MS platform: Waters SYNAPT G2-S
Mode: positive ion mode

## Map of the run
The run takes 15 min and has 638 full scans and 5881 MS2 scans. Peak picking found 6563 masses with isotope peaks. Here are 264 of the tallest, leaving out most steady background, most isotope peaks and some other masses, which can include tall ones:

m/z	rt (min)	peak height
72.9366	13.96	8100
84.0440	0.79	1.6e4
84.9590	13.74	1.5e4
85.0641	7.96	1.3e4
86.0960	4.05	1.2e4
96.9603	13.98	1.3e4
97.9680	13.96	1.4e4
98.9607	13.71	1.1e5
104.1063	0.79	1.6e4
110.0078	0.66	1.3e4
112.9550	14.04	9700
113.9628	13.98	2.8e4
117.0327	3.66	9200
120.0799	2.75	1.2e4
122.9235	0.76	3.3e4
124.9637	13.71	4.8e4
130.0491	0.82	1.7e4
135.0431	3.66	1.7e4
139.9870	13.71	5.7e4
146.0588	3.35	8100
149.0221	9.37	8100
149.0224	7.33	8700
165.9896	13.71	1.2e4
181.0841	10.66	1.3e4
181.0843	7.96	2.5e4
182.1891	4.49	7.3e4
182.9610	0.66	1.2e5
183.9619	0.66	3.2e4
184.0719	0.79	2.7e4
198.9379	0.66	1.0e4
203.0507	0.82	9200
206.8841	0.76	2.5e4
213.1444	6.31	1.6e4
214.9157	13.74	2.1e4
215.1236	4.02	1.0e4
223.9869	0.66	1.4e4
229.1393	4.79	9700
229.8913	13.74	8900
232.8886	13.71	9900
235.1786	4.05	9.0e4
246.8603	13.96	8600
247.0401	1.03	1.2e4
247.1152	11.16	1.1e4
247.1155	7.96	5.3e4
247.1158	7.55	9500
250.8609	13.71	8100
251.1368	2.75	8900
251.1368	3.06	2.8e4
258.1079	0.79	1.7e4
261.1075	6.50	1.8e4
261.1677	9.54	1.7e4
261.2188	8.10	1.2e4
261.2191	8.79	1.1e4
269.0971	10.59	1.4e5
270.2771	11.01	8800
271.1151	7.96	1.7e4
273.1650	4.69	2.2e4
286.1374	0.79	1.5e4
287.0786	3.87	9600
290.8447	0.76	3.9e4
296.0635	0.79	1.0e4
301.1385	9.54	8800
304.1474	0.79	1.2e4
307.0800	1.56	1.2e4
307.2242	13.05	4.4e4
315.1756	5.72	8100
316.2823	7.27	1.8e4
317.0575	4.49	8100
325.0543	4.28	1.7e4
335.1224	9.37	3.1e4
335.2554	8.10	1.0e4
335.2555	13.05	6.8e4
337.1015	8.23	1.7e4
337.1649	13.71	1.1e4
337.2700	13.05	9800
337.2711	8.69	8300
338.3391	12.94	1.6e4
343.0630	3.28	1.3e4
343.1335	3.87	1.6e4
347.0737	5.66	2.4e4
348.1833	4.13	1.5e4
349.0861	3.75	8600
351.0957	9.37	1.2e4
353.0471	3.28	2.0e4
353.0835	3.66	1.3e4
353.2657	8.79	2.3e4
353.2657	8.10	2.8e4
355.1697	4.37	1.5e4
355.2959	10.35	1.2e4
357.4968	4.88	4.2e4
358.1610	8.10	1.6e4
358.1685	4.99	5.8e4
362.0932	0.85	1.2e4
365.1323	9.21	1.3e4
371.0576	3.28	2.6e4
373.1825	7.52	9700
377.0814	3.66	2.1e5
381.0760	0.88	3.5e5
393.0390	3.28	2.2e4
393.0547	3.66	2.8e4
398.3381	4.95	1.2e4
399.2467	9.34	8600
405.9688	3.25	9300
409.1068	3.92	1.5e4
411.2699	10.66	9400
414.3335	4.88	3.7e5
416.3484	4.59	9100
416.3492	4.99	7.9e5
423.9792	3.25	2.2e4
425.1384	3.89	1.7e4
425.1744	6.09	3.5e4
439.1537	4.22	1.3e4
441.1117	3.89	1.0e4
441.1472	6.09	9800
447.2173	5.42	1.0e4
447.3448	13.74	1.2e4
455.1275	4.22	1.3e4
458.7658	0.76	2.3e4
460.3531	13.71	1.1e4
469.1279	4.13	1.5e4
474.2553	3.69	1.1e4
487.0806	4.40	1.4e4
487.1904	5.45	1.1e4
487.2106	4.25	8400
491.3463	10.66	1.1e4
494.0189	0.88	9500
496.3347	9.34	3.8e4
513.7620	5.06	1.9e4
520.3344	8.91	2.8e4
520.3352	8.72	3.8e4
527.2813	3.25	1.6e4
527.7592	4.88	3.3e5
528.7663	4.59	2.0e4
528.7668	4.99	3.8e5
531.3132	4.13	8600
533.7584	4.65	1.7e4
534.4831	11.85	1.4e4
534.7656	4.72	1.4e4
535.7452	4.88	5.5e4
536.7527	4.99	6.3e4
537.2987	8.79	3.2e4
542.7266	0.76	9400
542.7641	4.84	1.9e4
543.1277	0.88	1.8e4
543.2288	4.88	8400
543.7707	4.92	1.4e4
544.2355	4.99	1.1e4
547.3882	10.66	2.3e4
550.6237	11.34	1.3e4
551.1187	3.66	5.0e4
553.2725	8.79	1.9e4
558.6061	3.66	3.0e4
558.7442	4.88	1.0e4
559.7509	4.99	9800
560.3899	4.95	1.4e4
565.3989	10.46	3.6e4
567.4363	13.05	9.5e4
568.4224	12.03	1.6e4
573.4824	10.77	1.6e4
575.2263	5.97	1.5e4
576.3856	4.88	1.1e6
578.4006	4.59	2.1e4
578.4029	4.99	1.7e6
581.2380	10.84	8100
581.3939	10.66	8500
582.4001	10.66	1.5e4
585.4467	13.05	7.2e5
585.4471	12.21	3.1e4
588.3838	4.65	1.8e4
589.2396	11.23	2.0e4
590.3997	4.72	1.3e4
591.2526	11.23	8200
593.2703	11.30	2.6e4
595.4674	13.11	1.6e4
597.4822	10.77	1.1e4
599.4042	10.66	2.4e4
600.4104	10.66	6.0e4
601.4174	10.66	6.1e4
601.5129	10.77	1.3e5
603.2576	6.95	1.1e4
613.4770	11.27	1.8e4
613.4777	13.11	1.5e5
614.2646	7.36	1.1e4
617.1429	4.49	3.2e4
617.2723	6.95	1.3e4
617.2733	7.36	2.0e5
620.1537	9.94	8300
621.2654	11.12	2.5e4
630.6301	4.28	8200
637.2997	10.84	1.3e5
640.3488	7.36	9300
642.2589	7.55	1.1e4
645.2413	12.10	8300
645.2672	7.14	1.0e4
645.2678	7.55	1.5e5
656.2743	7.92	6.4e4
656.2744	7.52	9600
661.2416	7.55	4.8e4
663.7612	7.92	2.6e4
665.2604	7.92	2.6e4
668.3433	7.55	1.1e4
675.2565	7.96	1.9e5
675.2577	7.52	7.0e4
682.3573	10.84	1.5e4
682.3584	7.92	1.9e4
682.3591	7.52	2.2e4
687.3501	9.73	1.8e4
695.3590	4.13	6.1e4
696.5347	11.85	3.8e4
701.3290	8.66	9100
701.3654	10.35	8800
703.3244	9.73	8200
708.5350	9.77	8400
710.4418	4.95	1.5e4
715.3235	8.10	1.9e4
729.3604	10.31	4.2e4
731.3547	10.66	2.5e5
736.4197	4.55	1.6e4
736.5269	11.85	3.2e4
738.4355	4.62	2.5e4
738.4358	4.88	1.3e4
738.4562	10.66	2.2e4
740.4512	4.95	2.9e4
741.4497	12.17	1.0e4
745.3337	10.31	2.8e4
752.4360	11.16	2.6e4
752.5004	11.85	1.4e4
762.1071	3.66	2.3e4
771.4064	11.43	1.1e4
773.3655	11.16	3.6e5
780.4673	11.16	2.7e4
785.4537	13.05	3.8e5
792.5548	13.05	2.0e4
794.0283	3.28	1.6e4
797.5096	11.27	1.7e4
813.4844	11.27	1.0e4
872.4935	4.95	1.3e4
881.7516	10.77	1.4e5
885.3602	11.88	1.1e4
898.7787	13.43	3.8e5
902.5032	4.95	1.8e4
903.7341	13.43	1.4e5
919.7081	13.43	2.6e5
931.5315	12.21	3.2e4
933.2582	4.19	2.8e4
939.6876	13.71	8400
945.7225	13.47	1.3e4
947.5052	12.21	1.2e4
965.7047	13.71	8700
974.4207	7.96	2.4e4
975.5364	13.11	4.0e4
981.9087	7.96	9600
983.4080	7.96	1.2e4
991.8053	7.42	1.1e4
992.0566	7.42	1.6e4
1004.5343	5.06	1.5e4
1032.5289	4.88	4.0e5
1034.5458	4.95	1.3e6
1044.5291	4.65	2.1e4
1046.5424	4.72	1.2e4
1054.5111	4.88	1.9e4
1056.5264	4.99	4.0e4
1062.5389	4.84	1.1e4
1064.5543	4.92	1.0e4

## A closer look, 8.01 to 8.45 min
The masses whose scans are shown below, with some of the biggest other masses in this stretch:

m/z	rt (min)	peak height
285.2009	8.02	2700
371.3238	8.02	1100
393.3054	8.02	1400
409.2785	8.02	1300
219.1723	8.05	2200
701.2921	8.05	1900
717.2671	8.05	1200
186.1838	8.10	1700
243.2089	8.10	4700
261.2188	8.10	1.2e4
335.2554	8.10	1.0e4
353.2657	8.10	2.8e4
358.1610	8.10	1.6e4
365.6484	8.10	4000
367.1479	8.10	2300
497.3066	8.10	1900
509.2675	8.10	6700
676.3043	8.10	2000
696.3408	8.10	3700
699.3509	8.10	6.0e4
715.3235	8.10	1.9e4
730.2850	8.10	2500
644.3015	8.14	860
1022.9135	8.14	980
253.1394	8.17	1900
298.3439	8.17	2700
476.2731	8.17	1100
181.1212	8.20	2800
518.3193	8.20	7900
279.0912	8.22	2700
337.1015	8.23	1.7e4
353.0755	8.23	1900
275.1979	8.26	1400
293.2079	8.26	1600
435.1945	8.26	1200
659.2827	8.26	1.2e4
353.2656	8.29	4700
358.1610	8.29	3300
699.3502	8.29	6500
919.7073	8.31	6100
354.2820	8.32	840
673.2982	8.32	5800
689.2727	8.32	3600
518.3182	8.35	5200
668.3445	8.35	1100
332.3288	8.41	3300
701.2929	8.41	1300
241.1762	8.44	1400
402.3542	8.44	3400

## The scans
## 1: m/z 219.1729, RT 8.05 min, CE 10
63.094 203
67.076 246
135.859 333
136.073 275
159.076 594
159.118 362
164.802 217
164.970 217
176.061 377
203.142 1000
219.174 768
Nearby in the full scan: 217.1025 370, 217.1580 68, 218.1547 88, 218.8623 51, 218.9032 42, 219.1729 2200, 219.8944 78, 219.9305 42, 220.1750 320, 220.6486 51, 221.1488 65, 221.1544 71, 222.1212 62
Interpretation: Best ion formula, uncertain: C15H23O+. Much of the strong signal is not assigned to this ion.

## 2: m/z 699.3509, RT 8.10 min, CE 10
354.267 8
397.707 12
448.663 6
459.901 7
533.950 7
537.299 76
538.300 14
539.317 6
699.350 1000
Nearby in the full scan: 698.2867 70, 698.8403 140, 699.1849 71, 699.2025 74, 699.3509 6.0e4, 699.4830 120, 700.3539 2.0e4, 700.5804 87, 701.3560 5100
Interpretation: Best ion formula, uncertain: C33H56NaO14+. Estimated probability 0.64.
Peak assignments: m/z 537.299 C27H46NaO9+ loss of C6H10O5; m/z 699.350 C33H56NaO14+ (precursor)

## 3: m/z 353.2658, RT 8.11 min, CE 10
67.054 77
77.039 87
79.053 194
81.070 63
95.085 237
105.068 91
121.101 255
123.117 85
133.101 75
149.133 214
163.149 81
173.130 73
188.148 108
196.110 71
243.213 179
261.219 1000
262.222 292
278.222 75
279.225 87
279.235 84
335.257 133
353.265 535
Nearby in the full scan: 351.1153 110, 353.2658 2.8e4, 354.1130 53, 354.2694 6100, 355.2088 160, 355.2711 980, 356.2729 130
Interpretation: Likely formula C21H36O4 ([M+H]+, ion C21H37O4+). Estimated probability 0.86.
Peak assignments: m/z 67.054 C5H7+; m/z 79.053 C6H7+; m/z 81.070 C6H9+; m/z 95.085 C7H11+; m/z 121.101 C9H13+; m/z 123.117 C9H15+; m/z 133.101 C10H13+; m/z 149.133 C11H17+; m/z 261.219 C18H29O+ loss of C3H8O3; m/z 335.257 C21H35O3+ loss of H2O; m/z 353.265 C21H37O4+ (precursor)

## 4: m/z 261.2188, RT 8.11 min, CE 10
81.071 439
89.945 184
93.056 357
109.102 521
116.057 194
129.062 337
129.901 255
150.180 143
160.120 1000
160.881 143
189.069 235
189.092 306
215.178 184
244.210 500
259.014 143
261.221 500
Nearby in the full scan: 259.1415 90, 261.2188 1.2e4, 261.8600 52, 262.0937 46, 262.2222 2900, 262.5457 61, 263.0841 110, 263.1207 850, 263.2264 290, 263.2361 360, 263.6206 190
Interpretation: Elutes with scan 3, which has this ion among its fragments, so it may be a piece formed before the scan. Without that clue: Composition C18H29O+; not identified further. May be an in-source fragment. Much of the strong signal is not assigned to this ion.

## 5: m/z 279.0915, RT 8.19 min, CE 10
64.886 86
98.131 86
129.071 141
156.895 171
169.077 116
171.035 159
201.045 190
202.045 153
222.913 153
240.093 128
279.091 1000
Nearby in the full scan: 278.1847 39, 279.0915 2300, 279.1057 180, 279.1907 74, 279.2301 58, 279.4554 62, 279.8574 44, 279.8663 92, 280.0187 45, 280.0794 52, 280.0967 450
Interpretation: [M+H]+ of C18H15OP; best candidate, uncertain: Triphenylphosphine oxide, O=P(c1ccccc1)(c1ccccc1)c1ccccc1.

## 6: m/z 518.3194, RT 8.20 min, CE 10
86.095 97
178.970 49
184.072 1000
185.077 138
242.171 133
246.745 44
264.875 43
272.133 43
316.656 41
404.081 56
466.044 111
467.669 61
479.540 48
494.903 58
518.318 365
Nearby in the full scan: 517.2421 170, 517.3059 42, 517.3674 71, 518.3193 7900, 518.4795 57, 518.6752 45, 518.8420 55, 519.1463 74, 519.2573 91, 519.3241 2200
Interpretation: Likely formula C26H48NO7P ([M+H]+, ion C26H49NO7P+). Estimated probability 0.80. Class: Glycerophospholipids.
Peak assignments: m/z 86.095 C5H12N+; m/z 184.072 C5H15NO4P+; m/z 518.318 C26H49NO7P+ (precursor)

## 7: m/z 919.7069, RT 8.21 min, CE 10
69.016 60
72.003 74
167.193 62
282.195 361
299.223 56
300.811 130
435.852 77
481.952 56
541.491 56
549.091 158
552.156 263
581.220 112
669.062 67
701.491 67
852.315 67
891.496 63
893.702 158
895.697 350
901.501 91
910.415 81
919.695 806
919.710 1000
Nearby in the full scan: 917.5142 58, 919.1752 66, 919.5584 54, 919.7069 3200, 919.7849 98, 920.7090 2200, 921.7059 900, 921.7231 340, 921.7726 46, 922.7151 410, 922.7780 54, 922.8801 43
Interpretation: Best ion formula, uncertain: C57H100KO6+. This ion alone may not settle the call.

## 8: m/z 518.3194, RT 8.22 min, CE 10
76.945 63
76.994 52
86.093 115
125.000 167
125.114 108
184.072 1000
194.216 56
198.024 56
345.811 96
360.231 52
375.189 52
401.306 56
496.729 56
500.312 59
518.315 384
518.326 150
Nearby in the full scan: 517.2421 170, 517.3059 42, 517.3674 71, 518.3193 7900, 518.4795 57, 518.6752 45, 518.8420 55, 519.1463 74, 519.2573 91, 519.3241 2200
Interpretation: Best ion formula, uncertain: C26H49NO7P+. A better scan would help confirm this. Estimated probability 0.87.
Peak assignments: m/z 125.000 C2H6O4P+; m/z 184.072 C5H15NO4P+; m/z 375.189 C18H32O6P+ loss of C8H17NO; m/z 500.312 C26H47NO6P+ loss of H2O; m/z 518.326 C26H49NO7P+ (precursor)

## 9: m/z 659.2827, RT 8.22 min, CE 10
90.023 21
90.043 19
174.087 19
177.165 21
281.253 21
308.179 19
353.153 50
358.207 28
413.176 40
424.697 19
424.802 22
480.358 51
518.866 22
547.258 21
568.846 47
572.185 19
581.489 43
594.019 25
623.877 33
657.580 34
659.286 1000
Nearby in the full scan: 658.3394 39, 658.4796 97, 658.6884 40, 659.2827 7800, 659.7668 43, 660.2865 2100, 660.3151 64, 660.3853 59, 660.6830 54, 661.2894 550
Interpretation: Best ion formula, uncertain: C29H48NaO15+. A better scan would help confirm this.

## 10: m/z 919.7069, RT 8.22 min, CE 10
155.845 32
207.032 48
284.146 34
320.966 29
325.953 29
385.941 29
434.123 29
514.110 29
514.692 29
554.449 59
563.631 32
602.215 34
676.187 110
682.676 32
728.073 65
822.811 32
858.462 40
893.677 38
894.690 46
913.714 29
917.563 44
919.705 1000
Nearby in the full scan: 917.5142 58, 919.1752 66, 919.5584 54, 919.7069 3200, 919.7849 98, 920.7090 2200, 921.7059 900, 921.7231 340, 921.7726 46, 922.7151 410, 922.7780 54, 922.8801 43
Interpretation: Best ion formula, uncertain: C57H100KO6+. This ion alone may not settle the call.

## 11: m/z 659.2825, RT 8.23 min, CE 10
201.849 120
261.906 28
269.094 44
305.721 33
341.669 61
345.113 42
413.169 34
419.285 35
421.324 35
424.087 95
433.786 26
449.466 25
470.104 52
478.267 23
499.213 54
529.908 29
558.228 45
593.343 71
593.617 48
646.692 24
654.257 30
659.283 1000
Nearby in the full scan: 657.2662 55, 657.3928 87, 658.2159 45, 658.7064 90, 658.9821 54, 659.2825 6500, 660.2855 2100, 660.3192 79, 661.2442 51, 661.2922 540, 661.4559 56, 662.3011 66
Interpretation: Best ion formula, uncertain: C29H48NaO15+. A better scan would help confirm this.

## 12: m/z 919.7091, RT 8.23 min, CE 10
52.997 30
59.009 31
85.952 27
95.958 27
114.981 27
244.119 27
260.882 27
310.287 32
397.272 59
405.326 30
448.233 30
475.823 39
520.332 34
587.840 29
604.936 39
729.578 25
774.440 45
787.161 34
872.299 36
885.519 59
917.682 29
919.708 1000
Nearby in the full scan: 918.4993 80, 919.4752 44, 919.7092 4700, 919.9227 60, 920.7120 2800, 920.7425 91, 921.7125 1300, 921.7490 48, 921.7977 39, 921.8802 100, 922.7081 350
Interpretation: Best ion formula, uncertain: C57H100KO6+. This ion alone may not settle the call.

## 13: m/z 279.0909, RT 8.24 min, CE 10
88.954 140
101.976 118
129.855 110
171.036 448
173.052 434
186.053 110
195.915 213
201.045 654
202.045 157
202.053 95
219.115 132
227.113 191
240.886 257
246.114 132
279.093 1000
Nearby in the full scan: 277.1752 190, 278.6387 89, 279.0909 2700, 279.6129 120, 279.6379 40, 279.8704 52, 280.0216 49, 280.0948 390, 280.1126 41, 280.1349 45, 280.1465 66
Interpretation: [M+H]+ of C18H15OP, probably Triphenylphosphine oxide, O=P(c1ccccc1)(c1ccccc1)c1ccccc1.

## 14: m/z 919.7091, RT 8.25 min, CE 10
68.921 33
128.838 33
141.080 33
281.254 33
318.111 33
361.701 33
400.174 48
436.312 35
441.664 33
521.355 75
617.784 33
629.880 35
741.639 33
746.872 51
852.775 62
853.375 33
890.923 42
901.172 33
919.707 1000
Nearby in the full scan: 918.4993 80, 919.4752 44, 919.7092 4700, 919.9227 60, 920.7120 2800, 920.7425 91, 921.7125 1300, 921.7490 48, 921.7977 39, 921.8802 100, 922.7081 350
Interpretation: Best ion formula, uncertain: C57H100KO6+. This ion alone may not settle the call.

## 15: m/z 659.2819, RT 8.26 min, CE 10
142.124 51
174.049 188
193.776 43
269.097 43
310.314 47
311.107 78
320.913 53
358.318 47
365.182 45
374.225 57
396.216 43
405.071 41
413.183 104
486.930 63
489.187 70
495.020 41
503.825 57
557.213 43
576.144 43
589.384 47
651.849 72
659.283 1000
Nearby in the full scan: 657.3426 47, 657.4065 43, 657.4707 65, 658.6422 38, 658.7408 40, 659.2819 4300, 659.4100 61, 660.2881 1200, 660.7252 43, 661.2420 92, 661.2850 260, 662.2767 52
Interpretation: Best ion formula, uncertain: C29H48NaO15+. A better scan would help confirm this.

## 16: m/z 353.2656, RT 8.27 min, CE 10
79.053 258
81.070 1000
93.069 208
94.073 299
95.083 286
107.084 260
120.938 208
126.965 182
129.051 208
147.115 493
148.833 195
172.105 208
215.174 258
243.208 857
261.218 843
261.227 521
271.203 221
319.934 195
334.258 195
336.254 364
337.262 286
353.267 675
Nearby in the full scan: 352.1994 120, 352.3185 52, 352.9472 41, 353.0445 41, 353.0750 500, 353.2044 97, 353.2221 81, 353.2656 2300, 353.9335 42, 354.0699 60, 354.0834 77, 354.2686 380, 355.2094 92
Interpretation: Best ion formula, uncertain: C21H37O4+. Much of the strong signal is not assigned to this ion.

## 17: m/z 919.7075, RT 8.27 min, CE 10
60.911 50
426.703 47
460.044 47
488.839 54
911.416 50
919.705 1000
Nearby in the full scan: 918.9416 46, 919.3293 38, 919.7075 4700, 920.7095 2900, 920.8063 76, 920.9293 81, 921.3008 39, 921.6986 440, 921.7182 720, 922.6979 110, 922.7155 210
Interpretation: Best ion formula, uncertain: C57H100KO6+. This ion alone may not settle the call.

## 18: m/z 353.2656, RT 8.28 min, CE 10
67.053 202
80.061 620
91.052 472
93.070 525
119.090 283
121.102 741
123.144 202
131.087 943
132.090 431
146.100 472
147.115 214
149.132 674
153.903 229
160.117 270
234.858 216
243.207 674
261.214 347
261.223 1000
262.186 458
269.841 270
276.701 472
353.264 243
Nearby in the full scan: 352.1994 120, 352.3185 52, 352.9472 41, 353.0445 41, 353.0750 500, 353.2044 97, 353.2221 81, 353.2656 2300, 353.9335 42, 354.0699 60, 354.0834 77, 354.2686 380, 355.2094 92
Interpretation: Best ion formula, uncertain: C21H37O4+. Much of the strong signal is not assigned to this ion.

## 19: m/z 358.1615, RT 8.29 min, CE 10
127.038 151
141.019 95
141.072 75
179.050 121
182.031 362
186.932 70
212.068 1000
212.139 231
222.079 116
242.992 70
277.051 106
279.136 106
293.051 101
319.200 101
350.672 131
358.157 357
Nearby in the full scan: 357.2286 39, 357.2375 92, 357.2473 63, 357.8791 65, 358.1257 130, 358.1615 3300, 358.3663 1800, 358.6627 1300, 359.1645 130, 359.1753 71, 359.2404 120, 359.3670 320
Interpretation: Reads as multiply charged ion. This ion alone may not settle the call. Estimated probability 0.90. The spectrum may be mixed.

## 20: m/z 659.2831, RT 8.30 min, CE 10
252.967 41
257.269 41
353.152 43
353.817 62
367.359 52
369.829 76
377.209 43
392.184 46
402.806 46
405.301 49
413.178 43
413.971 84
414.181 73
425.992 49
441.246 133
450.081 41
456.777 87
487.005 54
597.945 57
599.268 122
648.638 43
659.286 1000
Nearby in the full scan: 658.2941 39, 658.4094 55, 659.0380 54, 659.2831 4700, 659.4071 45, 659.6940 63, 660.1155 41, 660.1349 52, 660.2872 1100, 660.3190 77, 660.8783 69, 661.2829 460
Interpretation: Best ion formula, uncertain: C29H48NaO15+. A better scan would help confirm this.

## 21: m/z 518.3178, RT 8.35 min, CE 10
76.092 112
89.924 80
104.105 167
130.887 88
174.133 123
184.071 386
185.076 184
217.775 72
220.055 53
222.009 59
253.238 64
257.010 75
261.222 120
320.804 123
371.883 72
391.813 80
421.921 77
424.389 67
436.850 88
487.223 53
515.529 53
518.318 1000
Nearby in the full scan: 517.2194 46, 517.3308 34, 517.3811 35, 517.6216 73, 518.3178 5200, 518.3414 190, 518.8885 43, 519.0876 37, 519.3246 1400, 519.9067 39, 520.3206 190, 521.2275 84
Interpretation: lysophosphatidylcholine; LPC 18:3; C26H48NO7P; [M+H]+. Double-bond position and branching are not determined.
Peak assignments: m/z 261.222 C18H29O+; m/z 518.318 C26H49NO7P+ (precursor)

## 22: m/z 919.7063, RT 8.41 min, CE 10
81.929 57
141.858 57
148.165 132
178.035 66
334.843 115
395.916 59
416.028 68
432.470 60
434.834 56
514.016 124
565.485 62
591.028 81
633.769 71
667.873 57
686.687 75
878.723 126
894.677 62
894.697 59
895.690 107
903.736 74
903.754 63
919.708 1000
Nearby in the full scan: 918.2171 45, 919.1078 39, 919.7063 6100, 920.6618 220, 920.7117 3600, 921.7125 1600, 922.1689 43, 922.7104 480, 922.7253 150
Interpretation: Best ion formula, uncertain: C57H100KO6+. This ion alone may not settle the call.

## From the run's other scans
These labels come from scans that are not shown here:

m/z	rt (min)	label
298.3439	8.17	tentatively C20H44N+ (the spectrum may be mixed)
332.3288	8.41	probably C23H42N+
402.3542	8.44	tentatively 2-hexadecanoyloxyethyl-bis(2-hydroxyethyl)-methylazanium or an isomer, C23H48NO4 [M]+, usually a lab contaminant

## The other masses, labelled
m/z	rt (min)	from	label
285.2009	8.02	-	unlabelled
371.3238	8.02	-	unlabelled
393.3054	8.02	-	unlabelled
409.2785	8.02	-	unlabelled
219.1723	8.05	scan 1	tentatively C15H23O+ (the spectrum may be mixed)
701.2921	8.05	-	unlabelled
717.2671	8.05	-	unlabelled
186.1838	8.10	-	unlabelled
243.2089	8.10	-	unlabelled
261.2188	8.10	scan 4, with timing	C18H29O+, probably an in-source fragment of the molecule that gives 353.2657 (C21H36O4)
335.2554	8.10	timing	probably [M+H-H2O]+ of the molecule that gives 353.2657 (C21H36O4)
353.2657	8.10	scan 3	probably C21H36O4 [M+H]+
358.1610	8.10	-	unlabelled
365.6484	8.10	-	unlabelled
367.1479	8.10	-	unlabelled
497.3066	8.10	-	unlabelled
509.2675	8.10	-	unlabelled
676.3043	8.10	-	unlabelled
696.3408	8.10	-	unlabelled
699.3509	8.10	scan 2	tentatively C33H56NaO14+
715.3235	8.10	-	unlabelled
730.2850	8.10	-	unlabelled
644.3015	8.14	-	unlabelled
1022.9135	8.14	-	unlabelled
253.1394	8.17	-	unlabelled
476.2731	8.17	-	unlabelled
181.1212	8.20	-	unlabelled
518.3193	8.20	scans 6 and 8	probably C26H48NO7P [M+H]+
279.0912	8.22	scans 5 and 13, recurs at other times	likely Triphenylphosphine oxide, C18H15OP [M+H]+, usually a lab contaminant (perhaps background, or a peak's tail)
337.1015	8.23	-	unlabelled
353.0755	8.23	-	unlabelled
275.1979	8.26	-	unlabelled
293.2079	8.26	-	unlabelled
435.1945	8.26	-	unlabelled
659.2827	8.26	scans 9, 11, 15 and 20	tentatively C29H48NaO15+
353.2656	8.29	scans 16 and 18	tentatively C21H37O4+ (the spectrum may be mixed)
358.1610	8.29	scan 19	probably a multiply charged ion
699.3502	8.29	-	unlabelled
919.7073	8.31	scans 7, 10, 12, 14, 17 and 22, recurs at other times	tentatively C57H100KO6+ (perhaps background, or a peak's tail)
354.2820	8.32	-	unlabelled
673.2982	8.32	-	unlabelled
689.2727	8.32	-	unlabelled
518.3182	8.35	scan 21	LPC 18:3, C26H48NO7P [M+H]+
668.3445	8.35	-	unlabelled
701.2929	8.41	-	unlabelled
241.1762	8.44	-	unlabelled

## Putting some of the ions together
- At 8.10 min, 3 masses probably come from one molecule, C21H36O4: 353.2657 [M+H]+, 335.2554 [M+H-H2O]+ and 261.2188 fragment.